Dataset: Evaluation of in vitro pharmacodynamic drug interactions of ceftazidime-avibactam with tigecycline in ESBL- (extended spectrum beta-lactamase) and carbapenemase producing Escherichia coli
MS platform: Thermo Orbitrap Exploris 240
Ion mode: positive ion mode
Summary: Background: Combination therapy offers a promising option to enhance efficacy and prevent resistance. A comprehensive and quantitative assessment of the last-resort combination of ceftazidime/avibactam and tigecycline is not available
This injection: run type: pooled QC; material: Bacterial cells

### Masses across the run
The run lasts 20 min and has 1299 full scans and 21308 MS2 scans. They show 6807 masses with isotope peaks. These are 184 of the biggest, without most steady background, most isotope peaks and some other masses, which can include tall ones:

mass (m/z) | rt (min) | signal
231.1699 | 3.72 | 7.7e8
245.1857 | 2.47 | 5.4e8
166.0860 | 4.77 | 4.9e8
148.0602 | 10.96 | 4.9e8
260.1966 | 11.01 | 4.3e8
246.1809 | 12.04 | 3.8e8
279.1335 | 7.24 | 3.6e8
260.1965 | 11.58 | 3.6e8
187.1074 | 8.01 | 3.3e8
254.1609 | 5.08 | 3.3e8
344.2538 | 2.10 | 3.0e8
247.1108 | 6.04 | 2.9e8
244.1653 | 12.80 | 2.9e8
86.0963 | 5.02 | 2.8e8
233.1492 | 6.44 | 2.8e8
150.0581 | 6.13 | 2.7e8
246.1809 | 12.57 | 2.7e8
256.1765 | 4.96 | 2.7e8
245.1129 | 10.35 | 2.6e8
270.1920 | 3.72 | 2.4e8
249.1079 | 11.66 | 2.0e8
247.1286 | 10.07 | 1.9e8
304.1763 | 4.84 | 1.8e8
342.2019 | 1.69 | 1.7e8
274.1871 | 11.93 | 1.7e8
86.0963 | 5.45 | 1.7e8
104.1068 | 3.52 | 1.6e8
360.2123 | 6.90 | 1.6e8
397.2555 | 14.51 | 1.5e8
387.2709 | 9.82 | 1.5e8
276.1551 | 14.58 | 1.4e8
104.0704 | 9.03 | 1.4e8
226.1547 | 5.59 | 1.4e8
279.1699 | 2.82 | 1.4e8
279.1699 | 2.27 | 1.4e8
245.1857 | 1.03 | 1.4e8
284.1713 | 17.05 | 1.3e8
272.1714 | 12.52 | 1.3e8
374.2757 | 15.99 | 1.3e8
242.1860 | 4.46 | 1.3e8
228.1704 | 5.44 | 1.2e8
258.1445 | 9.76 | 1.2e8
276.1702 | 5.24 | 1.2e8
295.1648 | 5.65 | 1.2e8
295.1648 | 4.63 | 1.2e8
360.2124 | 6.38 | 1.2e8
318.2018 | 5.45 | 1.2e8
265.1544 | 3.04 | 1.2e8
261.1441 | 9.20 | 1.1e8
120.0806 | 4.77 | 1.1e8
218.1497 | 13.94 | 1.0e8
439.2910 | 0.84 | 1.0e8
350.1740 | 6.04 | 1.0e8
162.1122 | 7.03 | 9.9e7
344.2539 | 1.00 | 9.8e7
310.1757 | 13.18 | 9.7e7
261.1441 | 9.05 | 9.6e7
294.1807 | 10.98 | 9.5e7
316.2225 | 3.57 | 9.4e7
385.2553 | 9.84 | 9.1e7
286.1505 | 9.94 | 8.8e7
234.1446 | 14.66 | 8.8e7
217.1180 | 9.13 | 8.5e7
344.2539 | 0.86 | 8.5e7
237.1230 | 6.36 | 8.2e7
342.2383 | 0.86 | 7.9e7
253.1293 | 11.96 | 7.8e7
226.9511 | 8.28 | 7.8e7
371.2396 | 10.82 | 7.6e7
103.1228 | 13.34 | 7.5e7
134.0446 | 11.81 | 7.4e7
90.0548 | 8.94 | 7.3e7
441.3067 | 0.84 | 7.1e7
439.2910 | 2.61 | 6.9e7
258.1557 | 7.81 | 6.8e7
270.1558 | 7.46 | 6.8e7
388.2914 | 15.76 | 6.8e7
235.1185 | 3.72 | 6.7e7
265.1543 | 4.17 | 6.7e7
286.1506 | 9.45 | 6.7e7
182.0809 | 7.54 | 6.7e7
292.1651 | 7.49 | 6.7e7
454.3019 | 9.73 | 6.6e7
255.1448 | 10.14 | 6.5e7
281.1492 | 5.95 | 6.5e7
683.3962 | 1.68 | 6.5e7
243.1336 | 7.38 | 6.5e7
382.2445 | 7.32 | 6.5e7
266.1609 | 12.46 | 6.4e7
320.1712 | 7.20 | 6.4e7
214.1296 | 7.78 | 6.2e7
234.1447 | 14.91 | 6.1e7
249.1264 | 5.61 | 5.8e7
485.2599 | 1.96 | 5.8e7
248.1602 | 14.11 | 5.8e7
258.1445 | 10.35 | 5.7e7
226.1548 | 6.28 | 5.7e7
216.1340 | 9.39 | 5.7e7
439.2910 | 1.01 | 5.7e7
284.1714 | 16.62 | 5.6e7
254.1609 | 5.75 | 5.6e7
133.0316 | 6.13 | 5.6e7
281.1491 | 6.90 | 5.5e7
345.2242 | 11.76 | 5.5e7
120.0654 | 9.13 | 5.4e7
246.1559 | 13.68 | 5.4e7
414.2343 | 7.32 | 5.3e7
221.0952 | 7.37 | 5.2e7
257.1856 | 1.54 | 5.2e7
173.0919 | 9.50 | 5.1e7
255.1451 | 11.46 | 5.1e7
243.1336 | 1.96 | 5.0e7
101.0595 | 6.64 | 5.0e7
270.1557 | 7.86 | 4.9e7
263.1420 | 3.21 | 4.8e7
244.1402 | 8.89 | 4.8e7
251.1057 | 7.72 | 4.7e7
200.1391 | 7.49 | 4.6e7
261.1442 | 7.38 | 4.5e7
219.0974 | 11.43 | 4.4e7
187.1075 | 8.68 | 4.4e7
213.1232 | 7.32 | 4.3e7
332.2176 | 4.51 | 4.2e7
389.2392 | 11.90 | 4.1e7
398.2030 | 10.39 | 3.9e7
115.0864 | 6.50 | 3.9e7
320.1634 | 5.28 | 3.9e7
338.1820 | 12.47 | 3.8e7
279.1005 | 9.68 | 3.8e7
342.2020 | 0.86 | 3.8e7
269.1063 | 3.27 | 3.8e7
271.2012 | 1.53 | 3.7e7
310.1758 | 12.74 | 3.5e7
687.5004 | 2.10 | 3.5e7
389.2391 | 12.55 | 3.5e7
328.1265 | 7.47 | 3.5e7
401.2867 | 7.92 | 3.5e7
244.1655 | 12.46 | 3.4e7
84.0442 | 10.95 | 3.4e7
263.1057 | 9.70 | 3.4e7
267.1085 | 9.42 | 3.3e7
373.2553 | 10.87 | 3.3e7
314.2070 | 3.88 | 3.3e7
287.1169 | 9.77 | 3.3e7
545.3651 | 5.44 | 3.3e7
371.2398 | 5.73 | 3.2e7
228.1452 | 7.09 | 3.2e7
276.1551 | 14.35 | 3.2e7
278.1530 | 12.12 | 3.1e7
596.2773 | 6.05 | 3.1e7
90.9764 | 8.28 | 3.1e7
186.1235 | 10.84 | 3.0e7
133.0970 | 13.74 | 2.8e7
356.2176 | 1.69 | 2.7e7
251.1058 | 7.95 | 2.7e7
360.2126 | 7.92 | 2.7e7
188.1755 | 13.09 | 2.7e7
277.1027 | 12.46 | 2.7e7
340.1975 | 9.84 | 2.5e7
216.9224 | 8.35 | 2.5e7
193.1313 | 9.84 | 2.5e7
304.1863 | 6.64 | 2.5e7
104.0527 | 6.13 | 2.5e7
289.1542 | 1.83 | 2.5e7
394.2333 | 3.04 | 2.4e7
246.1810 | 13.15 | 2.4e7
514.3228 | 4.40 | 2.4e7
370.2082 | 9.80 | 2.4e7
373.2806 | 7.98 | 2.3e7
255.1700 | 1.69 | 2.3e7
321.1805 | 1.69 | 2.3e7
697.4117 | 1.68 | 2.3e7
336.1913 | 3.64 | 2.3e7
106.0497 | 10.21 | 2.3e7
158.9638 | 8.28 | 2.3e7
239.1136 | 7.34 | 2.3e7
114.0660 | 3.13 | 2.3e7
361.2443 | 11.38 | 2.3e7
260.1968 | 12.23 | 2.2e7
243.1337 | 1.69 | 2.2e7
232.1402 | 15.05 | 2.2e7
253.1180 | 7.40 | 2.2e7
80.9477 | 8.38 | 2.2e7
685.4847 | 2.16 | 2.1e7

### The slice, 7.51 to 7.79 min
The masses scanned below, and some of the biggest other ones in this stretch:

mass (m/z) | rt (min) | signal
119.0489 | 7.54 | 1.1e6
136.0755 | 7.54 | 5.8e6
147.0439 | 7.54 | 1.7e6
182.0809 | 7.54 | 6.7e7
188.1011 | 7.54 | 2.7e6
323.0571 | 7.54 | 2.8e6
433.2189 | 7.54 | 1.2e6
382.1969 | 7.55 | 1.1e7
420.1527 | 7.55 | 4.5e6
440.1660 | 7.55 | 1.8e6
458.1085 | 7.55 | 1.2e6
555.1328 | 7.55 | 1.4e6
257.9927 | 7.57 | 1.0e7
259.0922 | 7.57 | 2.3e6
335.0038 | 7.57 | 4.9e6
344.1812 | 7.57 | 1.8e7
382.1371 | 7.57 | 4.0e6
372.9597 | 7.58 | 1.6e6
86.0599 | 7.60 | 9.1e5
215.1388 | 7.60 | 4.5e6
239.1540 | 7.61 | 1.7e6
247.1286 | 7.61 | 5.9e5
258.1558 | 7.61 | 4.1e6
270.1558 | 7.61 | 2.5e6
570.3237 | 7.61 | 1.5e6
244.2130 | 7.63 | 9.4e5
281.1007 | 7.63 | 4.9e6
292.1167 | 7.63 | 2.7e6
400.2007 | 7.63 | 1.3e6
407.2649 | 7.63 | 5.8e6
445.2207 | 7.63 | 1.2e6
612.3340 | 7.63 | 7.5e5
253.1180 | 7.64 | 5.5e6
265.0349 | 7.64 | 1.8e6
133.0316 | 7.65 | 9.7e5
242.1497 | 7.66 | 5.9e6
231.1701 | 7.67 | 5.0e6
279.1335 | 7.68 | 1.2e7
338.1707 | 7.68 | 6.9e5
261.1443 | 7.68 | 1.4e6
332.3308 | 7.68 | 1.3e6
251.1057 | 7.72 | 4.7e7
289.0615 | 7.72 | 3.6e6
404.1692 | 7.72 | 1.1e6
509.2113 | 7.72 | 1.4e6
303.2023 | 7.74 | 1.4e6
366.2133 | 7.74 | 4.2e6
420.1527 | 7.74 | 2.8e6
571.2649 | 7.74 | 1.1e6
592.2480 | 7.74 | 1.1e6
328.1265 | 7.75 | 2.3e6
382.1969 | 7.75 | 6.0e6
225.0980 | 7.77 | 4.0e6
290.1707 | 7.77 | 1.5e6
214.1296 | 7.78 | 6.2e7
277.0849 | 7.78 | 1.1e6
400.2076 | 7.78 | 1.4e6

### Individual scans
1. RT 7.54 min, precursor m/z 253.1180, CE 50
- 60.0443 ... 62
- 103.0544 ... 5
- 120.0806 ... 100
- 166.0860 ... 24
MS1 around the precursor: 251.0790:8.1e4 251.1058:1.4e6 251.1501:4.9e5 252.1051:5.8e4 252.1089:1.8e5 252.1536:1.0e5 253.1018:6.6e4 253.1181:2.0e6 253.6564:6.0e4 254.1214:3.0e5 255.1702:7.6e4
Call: Formula C12H16N2O4, ion [M+H]+. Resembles Ser-phe (NC(CO)C(=O)NC(Cc1ccccc1)C(=O)O) but not peak for peak; possibly an isomer. (Organic acids and derivatives / Carboxylic acids and derivatives).
Peaks: m/z 166.0860 C9H12NO2+; m/z 120.0806 C8H10N+; m/z 60.0443 C2H6NO+

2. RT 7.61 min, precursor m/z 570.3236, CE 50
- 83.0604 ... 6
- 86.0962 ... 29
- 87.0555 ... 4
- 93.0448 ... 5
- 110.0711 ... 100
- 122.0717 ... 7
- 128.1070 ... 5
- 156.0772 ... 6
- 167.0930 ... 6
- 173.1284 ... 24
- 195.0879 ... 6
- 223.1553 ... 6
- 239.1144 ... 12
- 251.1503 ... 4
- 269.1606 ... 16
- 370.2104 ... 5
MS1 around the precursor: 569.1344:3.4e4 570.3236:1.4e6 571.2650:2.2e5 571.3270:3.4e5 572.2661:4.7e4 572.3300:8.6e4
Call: Ion C25H44N7O8+, likely [M+H]+ of C25H43N7O8; structure open. Estimated probability 1.00. Class: Carboxylic acids and derivatives.
Peaks: m/z 269.1606 C12H21N4O3+; m/z 251.1503 C12H19N4O2+; m/z 239.1144 C10H15N4O3+; m/z 223.1553 C11H19N4O+; m/z 195.0879 C8H11N4O2+; m/z 173.1284 C8H17N2O2+; m/z 167.0930 C7H11N4O+; m/z 156.0772 C6H10N3O2+; m/z 128.1070 C7H14NO+; m/z 122.0717 C6H8N3+; m/z 110.0711 C5H8N3+; m/z 93.0448 C5H5N2+; m/z 87.0555 C3H7N2O+; m/z 86.0962 C5H12N+; m/z 83.0604 C4H7N2+

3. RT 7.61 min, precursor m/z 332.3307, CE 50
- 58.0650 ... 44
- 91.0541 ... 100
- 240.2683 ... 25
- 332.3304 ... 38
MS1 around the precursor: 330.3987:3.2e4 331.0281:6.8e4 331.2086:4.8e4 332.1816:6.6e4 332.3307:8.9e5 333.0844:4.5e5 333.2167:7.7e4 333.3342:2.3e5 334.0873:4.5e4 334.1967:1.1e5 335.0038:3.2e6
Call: The ion is C23H42N+. Estimated probability 1.00. Class: Benzene and substituted derivatives.
Peaks: m/z 332.3304 C23H42N+ (precursor); m/z 240.2683 C16H34N+; m/z 91.0541 C7H7+; m/z 58.0650 C3H8N+

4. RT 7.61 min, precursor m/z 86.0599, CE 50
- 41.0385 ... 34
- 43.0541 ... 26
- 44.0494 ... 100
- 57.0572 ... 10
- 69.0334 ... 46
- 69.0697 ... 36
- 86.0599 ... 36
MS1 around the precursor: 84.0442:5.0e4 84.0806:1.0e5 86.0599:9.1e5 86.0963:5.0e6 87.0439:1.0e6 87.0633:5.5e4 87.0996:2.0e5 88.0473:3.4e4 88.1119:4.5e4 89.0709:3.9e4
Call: The ion is C4H8NO+. Estimated probability 0.99.
Peaks: m/z 86.0599 C4H8NO+ (precursor); m/z 69.0334 C4H5O+; m/z 44.0494 C2H6N+; m/z 43.0541 C3H7+; m/z 41.0385 C3H5+

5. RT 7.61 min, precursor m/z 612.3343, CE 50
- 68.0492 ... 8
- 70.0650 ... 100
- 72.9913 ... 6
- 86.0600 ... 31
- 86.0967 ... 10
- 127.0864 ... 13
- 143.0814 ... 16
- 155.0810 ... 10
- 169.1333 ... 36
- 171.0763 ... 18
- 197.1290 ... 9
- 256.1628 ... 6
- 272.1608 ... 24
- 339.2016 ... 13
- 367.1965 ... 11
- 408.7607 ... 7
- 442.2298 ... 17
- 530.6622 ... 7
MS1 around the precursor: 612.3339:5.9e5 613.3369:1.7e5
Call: Ion C27H46N7O9+, likely [M+H]+ of C27H45N7O9; structure open. Estimated probability 0.97. Class: Polypeptides.
Peaks: m/z 442.2298 C19H32N5O7+; m/z 197.1290 C10H17N2O2+; m/z 171.0763 C7H11N2O3+; m/z 169.1333 C9H17N2O+; m/z 155.0810 C7H11N2O2+; m/z 143.0814 C6H11N2O2+; m/z 127.0864 C6H11N2O+; m/z 86.0967 C5H12N+; m/z 86.0600 C4H8NO+; m/z 72.9913 C2HO3+; m/z 70.0650 C4H8N+; m/z 68.0492 C4H6N+

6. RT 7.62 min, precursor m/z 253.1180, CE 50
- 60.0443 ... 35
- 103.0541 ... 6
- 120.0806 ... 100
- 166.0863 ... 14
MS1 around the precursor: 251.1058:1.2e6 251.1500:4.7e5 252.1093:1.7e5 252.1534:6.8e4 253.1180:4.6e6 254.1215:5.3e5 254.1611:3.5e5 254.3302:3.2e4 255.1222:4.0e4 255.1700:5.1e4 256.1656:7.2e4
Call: Tentative: Ser-phe (C12H16N2O4, [M+H]+), NC(CO)C(=O)NC(Cc1ccccc1)C(=O)O, or a close isomer. Compound class: Organic acids and derivatives / Carboxylic acids and derivatives.
Peaks: m/z 166.0863 C9H12NO2+; m/z 120.0806 C8H10N+; m/z 60.0443 C2H6NO+

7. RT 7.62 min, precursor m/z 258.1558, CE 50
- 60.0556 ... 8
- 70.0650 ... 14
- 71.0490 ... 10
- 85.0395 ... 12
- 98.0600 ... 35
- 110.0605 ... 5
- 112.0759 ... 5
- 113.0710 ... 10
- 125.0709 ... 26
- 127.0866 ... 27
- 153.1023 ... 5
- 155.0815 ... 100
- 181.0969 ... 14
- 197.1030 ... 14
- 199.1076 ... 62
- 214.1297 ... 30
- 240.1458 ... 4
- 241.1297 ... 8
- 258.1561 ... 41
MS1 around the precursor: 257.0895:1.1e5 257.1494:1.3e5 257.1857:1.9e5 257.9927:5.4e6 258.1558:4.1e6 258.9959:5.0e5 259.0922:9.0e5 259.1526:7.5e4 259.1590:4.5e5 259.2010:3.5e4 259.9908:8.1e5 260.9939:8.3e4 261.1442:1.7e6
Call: Ion C10H20N5O3+, likely [M+H]+ of C10H19N5O3; structure open. Estimated probability 0.98.
Structure candidates for C10H19N5O3 [M+H]+, most likely first: CC(O)C1NC(=O)C(CCCNC(=N)N)NC1=O (in silico) (0.22); none of these (0.78)
Peaks: m/z 258.1561 C10H20N5O3+ (precursor); m/z 241.1297 C10H17N4O3+; m/z 240.1458 C10H18N5O2+; m/z 214.1297 C8H16N5O2+; m/z 199.1076 C9H15N2O3+; m/z 197.1030 C8H13N4O2+; m/z 181.0969 C9H13N2O2+; m/z 155.0815 C7H11N2O2+; m/z 153.1023 C8H13N2O+; m/z 127.0866 C6H11N2O+; m/z 125.0709 C6H9N2O+; m/z 113.0710 C5H9N2O+; m/z 112.0759 C6H10NO+; m/z 110.0605 C6H8NO+; m/z 98.0600 C5H8NO+; m/z 85.0395 C3H5N2O+; m/z 71.0490 C4H7O+; m/z 70.0650 C4H8N+

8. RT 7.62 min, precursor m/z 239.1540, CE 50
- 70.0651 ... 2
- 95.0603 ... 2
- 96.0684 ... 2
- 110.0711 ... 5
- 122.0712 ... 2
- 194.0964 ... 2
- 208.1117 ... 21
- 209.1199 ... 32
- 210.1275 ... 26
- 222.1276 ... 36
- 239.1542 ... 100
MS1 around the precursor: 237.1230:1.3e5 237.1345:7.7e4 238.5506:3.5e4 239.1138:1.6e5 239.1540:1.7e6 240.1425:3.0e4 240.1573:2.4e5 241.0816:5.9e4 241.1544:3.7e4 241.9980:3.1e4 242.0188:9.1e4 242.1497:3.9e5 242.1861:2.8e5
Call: The ion is C16H19N2+. Estimated probability 1.00.
Peaks: m/z 239.1542 C16H19N2+ (precursor); m/z 222.1276 C16H16N+; m/z 210.1275 C15H16N+; m/z 209.1199 C15H15N+•; m/z 208.1117 C15H14N+; m/z 194.0964 C14H12N+; m/z 95.0603 C5H7N2+; m/z 70.0651 C4H8N+

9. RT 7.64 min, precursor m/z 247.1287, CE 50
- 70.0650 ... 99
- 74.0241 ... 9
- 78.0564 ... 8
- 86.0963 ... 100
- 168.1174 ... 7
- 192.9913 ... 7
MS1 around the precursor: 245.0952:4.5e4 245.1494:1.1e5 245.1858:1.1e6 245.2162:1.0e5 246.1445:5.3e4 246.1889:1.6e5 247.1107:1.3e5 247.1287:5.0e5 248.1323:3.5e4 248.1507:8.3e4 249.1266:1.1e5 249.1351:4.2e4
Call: Ion C10H19N2O5+, likely [M+H]+ of C10H18N2O5; structure open. Estimated probability 0.97. Class: Carboxylic acids and derivatives.
Structure candidates for C10H18N2O5 [M+H]+, most likely first: Ile-Asp, CCC(C)C(N)C(=O)NC(CC(=O)O)C(=O)O (0.10); Leu-Asp, CC(C)CC(N)C(=O)NC(CC(=O)O)C(=O)O (0.04); beta-Aspartylleucine, CC(C)CC(NC(=O)CC(N)C(=O)O)C(=O)O (0.04); none of these (0.82)
Peaks: m/z 86.0963 C5H12N+; m/z 74.0241 C2H4NO2+; m/z 70.0650 C4H8N+

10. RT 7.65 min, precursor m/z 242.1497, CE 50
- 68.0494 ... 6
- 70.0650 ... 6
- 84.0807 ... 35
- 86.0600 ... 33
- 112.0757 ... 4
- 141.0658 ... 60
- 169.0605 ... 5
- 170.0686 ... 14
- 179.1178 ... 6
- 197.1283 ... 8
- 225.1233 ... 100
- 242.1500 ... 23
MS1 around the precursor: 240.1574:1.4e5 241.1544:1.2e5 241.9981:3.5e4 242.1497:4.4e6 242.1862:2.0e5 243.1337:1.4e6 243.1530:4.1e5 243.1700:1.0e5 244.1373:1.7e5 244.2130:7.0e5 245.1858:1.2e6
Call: Ion C11H20N3O3+, likely [M+H]+ of C11H19N3O3; structure open. Estimated probability 0.90. Class: Carboxylic acids and derivatives.
Structure candidates for C11H19N3O3 [M+H]+, most likely first: NCCCCC1NC(=O)C2CC(O)CN2C1=O (in silico) (0.12); none of these (0.88)
Peaks: m/z 242.1500 C11H20N3O3+ (precursor); m/z 225.1233 C11H17N2O3+; m/z 197.1283 C10H17N2O2+; m/z 179.1178 C10H15N2O+; m/z 170.0686 C7H10N2O3+•; m/z 169.0605 C7H9N2O3+; m/z 141.0658 C6H9N2O2+; m/z 112.0757 C6H10NO+; m/z 86.0600 C4H8NO+; m/z 84.0807 C5H10N+; m/z 70.0650 C4H8N+; m/z 68.0494 C4H6N+

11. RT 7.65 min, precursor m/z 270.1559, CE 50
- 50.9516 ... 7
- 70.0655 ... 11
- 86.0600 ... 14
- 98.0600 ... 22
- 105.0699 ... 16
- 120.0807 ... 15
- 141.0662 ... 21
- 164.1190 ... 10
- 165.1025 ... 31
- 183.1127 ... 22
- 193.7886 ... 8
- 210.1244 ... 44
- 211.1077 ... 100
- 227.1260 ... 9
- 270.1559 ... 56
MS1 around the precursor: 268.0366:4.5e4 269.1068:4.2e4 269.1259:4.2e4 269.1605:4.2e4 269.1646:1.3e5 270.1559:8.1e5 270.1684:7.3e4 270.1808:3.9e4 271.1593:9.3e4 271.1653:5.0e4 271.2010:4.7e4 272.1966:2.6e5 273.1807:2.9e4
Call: Ion C11H20N5O3+, likely [M+H]+ of C11H19N5O3; structure open. Estimated probability 0.96. Class: Carboxylic acids and derivatives.
Structure candidates for C11H19N5O3 [M+H]+, most likely first: N=C(N)NCCCC1NC(=O)C2CC(O)CN2C1=O (in silico) (0.20); none of these (0.80)
Peaks: m/z 270.1559 C11H20N5O3+ (precursor); m/z 211.1077 C10H15N2O3+; m/z 210.1244 C10H16N3O2+; m/z 183.1127 C9H15N2O2+; m/z 165.1025 C9H13N2O+; m/z 164.1190 C9H14N3+; m/z 141.0662 C6H9N2O2+; m/z 120.0807 C8H10N+; m/z 105.0699 C8H9+; m/z 98.0600 C5H8NO+; m/z 86.0600 C4H8NO+; m/z 70.0655 C4H8N+

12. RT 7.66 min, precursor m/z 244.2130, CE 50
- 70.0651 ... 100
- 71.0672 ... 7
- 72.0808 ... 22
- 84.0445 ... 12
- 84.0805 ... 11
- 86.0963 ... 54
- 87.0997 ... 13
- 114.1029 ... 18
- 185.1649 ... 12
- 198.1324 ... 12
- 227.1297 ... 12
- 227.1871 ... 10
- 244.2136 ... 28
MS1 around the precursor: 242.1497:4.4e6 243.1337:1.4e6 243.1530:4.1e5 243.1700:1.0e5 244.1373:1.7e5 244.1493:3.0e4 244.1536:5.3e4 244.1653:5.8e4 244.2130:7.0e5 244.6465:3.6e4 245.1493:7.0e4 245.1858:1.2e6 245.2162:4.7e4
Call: Ion C11H26N5O+, likely [M+H]+ of C11H25N5O; structure open. Estimated probability 0.95. Class: Carboxylic acids and derivatives.
Structure candidates for C11H25N5O [M+H]+, most likely first: CC(C)CC(N)C(=O)NCCCCNC(=N)N (in silico) (0.07); CCC(C)C(N)C(=O)NCCCCNC(=N)N (in silico) (0.06); none of these (0.87)
Peaks: m/z 244.2136 C11H26N5O+ (precursor); m/z 227.1871 C11H23N4O+; m/z 185.1649 C10H21N2O+; m/z 114.1029 C5H12N3+; m/z 86.0963 C5H12N+; m/z 84.0805 C5H10N+; m/z 84.0445 C4H6NO+; m/z 72.0808 C4H10N+; m/z 70.0651 C4H8N+

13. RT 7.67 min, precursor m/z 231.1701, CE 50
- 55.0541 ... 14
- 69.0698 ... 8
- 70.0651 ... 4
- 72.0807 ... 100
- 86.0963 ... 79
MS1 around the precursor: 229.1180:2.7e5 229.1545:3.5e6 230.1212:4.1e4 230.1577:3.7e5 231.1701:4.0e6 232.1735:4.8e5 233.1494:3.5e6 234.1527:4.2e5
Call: C11H22N2O3, seen as [M+H]+. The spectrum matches ValylIsoleucine, CCC(C)C(NC(=O)C(N)C(C)C)C(=O)O (MSI level 2). No standard was run, so an isomer is possible. Class: Organic acids and derivatives / Carboxylic acids and derivatives.
Peaks: m/z 86.0963 C5H12N+; m/z 72.0807 C4H10N+; m/z 70.0651 C4H8N+; m/z 55.0541 C4H7+

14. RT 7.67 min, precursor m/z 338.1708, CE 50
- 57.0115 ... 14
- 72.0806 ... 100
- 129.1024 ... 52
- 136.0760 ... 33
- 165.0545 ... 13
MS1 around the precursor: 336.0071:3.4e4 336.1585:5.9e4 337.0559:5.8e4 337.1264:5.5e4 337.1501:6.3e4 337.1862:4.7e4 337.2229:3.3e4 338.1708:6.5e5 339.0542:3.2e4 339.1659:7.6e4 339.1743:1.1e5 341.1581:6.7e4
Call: The ion is C16H24N3O5+. Estimated probability 1.00.
Peaks: m/z 165.0545 C9H9O3+; m/z 136.0760 C8H10NO+; m/z 129.1024 C6H13N2O+; m/z 72.0806 C4H10N+

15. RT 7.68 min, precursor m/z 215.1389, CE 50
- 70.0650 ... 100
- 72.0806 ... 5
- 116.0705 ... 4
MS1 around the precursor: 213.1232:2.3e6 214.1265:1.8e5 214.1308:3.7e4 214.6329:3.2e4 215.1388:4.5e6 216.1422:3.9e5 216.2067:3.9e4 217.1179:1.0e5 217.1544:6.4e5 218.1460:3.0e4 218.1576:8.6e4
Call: [M+H]+, C10H18N2O3, CC(C)C(NC(=O)C1CCCN1)C(=O)O, H-Pro-Val-OH [level 2]. Class: Organic acids and derivatives > Carboxylic acids and derivatives.
Peaks: m/z 116.0705 C5H10NO2+ (piece *NC(C(=O)O)C(C)C); m/z 72.0806 C4H10N+ valine immonium; m/z 70.0650 C4H8N+ pyrrolinium (proline/pyrrolidine immonium)

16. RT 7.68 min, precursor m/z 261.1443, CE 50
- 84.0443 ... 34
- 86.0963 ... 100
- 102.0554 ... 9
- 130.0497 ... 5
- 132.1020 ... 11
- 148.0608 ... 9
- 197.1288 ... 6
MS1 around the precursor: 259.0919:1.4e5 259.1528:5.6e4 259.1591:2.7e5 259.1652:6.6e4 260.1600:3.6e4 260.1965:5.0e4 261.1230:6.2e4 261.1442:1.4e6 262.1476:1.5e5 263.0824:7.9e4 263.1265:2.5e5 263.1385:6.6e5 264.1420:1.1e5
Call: Likely Leu-Glu, CC(C)CC(N)C(=O)NC(CCC(=O)O)C(=O)O or a close isomer (C11H20N2O5, [M+H]+). Estimated probability 0.87. Class: Carboxylic acids and derivatives.
Peaks: m/z 197.1288 C10H17N2O2+; m/z 148.0608 C5H10NO4+; m/z 132.1020 C6H14NO2+; m/z 130.0497 C5H8NO3+; m/z 102.0554 C4H8NO2+; m/z 86.0963 C5H12N+; m/z 84.0443 C4H6NO+

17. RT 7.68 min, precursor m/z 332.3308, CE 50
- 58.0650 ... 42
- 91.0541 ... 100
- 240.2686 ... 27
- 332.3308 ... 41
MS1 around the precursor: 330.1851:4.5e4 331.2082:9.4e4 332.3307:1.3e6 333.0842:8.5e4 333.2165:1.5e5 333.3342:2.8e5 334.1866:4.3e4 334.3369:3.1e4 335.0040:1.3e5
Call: The ion is C23H42N+. Estimated probability 1.00. Class: Benzene and substituted derivatives.
Peaks: m/z 332.3308 C23H42N+ (precursor); m/z 240.2686 C16H34N+; m/z 91.0541 C7H7+; m/z 58.0650 C3H8N+

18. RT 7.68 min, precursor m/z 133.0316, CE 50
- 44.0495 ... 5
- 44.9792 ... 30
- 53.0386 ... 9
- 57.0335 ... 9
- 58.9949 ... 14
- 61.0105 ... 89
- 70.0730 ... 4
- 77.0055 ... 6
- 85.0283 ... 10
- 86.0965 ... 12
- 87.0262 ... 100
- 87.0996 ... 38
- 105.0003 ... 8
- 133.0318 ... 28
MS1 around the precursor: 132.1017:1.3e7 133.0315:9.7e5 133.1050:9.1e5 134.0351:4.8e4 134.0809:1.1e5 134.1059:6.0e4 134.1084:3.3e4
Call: Mass differences fit CH2O2 to 87.0262. By mass alone: 85.0283 C4H5O2+, 57.0335 C3H5O+, 53.0386 C4H5+. The spectrum may be mixed.

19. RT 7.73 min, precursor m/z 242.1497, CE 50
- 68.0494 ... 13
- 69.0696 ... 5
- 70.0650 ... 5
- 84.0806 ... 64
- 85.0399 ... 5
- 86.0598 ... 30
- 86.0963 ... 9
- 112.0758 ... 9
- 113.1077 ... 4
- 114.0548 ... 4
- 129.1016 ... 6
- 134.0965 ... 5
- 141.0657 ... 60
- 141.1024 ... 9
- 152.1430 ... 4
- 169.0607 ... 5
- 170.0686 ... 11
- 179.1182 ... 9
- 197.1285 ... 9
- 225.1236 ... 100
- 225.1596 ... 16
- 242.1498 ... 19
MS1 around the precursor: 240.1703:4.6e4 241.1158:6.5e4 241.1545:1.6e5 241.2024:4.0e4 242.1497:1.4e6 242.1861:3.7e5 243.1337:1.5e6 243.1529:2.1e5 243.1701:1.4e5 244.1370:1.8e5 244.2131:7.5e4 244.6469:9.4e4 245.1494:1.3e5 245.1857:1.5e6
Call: The ion is C11H20N3O3+. Estimated probability 0.97. Class: Carboxylic acids and derivatives. Possibly formed in the source.
Peaks: m/z 242.1498 C11H20N3O3+ (precursor); m/z 225.1236 C11H17N2O3+; m/z 197.1285 C10H17N2O2+; m/z 179.1182 C10H15N2O+; m/z 170.0686 C7H10N2O3+•; m/z 169.0607 C7H9N2O3+; m/z 152.1430 C10H18N+; m/z 141.1024 C7H13N2O+; m/z 141.0657 C6H9N2O2+; m/z 134.0965 C9H12N+; m/z 129.1016 C6H13N2O+; m/z 114.0548 C5H8NO2+; m/z 113.1077 C6H13N2+; m/z 112.0758 C6H10NO+; m/z 86.0963 C5H12N+; m/z 86.0598 C4H8NO+; m/z 85.0399 C3H5N2O+; m/z 84.0806 C5H10N+; m/z 70.0650 C4H8N+; m/z 69.0696 C5H9+; m/z 68.0494 C4H6N+

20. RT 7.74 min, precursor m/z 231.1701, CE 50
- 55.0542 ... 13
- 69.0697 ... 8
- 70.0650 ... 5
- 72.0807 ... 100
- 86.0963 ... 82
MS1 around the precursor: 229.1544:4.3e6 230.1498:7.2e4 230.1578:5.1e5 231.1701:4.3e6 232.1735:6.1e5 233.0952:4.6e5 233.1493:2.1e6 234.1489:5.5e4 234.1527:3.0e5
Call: ValylIsoleucine, C11H22N2O3, [M+H]+, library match (level 2). SMILES CCC(C)C(NC(=O)C(N)C(C)C)C(=O)O Isomers are not excluded. Class: Carboxylic acids and derivatives.
Peaks: m/z 86.0963 C5H12N+; m/z 72.0807 C4H10N+; m/z 70.0650 C4H8N+; m/z 55.0542 C4H7+

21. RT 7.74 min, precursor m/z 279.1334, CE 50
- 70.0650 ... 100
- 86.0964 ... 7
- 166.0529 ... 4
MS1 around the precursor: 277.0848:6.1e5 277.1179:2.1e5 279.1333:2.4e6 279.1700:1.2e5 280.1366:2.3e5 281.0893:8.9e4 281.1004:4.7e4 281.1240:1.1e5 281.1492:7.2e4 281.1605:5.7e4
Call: Tentative composition C14H19N2O4+. Estimated probability 0.82. Class: Carboxylic acids and derivatives.
Structure candidates for C14H18N2O4 [M+H]+, most likely first: prolyltyrosine, O=C(O)C(Cc1ccc(O)cc1)NC(=O)C1CCCN1 (0.44); none of these (0.56)
Peaks: m/z 86.0964 C5H12N+; m/z 70.0650 C4H8N+

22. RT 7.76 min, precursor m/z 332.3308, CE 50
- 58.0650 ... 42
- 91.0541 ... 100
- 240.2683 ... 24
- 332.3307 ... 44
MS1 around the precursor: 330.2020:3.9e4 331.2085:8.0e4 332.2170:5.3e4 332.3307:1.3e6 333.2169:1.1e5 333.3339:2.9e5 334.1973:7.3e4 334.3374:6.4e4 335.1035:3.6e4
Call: Benzyl-dimethyl-tetradecylammonium, CCCCCCCCCCCCCC[N+](C)(C)Cc1ccccc1 or a close isomer (C23H42N, [M]+). Estimated probability 0.96. Class: Benzene and substituted derivatives.
Peaks: m/z 332.3307 C23H42N+ (precursor); m/z 240.2683 C16H34N+; m/z 91.0541 C7H7+; m/z 58.0650 C3H8N+

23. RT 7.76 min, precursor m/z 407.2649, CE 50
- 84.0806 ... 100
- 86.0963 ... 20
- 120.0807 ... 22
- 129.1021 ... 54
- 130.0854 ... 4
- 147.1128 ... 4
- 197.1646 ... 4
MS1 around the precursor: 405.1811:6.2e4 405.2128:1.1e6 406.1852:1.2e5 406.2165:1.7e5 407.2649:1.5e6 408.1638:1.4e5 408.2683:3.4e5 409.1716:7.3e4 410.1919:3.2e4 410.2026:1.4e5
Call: Tentatively phenylalanylleucyllysine, CC(C)CC(NC(=O)C(N)Cc1ccccc1)C(=O)NC(CCCCN)C(=O)O or a related isomer (C21H34N4O4, [M+H]+). Estimated probability 0.65. Class: Polypeptides.
Peaks: m/z 197.1646 C11H21N2O+; m/z 147.1128 C6H15N2O2+; m/z 130.0854 C6H12NO2+; m/z 129.1021 C6H13N2O+; m/z 120.0807 C8H10N+; m/z 86.0963 C5H12N+; m/z 84.0806 C5H10N+

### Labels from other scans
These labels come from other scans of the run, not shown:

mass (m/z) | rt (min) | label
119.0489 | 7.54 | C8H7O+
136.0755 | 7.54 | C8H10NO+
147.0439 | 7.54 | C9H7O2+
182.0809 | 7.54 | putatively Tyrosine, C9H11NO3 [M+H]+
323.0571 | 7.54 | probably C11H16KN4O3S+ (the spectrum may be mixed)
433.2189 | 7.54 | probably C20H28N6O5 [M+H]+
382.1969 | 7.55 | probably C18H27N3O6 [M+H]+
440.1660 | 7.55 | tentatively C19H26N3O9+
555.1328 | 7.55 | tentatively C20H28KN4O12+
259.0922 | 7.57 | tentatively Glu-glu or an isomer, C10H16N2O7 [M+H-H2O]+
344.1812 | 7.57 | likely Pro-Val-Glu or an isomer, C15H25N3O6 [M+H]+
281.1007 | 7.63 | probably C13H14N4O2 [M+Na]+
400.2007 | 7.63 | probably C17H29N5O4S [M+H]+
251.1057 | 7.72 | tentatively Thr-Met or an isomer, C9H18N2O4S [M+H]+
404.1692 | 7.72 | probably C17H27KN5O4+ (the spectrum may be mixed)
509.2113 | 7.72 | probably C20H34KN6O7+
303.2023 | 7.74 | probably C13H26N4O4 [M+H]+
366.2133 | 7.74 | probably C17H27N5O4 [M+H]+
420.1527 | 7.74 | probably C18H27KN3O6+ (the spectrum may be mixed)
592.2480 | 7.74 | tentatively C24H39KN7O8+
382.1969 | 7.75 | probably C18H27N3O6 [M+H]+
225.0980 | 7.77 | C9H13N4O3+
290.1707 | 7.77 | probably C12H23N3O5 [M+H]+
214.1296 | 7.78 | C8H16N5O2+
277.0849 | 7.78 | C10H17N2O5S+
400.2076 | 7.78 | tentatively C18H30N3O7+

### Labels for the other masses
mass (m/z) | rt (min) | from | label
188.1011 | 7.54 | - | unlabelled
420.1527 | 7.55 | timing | probably [M+K]+ of the molecule that gives 382.1969 (C18H27N3O6)
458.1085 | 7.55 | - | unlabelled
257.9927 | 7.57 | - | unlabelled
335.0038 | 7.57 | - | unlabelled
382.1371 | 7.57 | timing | probably [M+K]+ of the molecule that gives 344.1812 (likely Pro-Val-Glu or an isomer)
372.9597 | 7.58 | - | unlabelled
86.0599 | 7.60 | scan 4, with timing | C4H8NO+, probably an in-source fragment of the molecule that gives 270.1558 (C11H19N5O3)
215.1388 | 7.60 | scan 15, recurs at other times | putatively H-Pro-Val-OH, C10H18N2O3 [M+H]+ (perhaps background, or a peak's tail)
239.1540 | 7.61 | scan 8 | C16H19N2+
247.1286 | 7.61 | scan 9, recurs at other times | probably C10H18N2O5 [M+H]+ (perhaps background, or a peak's tail)
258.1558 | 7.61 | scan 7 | probably C10H19N5O3 [M+H]+
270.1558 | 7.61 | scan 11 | probably C11H19N5O3 [M+H]+
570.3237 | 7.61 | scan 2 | probably C25H43N7O8 [M+H]+
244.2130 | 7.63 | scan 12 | probably C11H25N5O [M+H]+
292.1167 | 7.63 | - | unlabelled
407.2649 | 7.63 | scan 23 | tentatively phenylalanylleucyllysine or an isomer, C21H34N4O4 [M+H]+
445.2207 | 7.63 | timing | probably [M+K]+ of the molecule that gives 407.2649 (tentatively phenylalanylleucyllysine or an isomer)
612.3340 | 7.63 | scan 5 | probably C27H45N7O9 [M+H]+
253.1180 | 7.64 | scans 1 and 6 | tentatively Ser-phe or an isomer, C12H16N2O4 [M+H]+
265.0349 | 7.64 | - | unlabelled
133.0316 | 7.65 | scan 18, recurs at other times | unlabelled (perhaps background, or a peak's tail)
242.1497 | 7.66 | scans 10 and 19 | probably C11H19N3O3 [M+H]+
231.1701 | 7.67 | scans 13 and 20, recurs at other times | putatively ValylIsoleucine or an isomer, C11H22N2O3 [M+H]+ (perhaps background, or a peak's tail)
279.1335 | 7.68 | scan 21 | tentatively C14H19N2O4+
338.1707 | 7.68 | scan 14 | C16H24N3O5+
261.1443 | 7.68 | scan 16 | likely Leu-Glu or an isomer, C11H20N2O5 [M+H]+
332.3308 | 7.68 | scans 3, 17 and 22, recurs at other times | Benzyl-dimethyl-tetradecylammonium or an isomer, C23H42N [M]+, usually a lab contaminant (perhaps background, or a peak's tail)
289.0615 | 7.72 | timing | probably [M+K]+ of the molecule that gives 251.1057 (tentatively Thr-Met or an isomer)
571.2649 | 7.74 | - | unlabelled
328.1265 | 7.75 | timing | probably [M+K]+ of the molecule that gives 290.1707 (C12H23N3O5)

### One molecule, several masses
- At 7.55 min, 2 masses probably come from one molecule, C18H27N3O6: 382.1969 [M+H]+ and 420.1527 [M+K]+.
- At 7.57 min, 2 masses probably come from one molecule, likely Pro-Val-Glu or an isomer (C15H25N3O6): 344.1812 [M+H]+ and 382.1371 [M+K]+.
- At 7.61 min, 2 masses probably come from one molecule, C11H19N5O3: 270.1558 [M+H]+ and 86.0599 fragment.
- At 7.63 min, 2 masses probably come from one molecule, tentatively phenylalanylleucyllysine or an isomer (C21H34N4O4): 407.2649 [M+H]+ and 445.2207 [M+K]+.
- At 7.72 min, 2 masses probably come from one molecule, tentatively Thr-Met or an isomer (C9H18N2O4S): 251.1057 [M+H]+ and 289.0615 [M+K]+.
- At 7.77 min, 2 masses probably come from one molecule, C12H23N3O5: 290.1707 [M+H]+ and 328.1265 [M+K]+.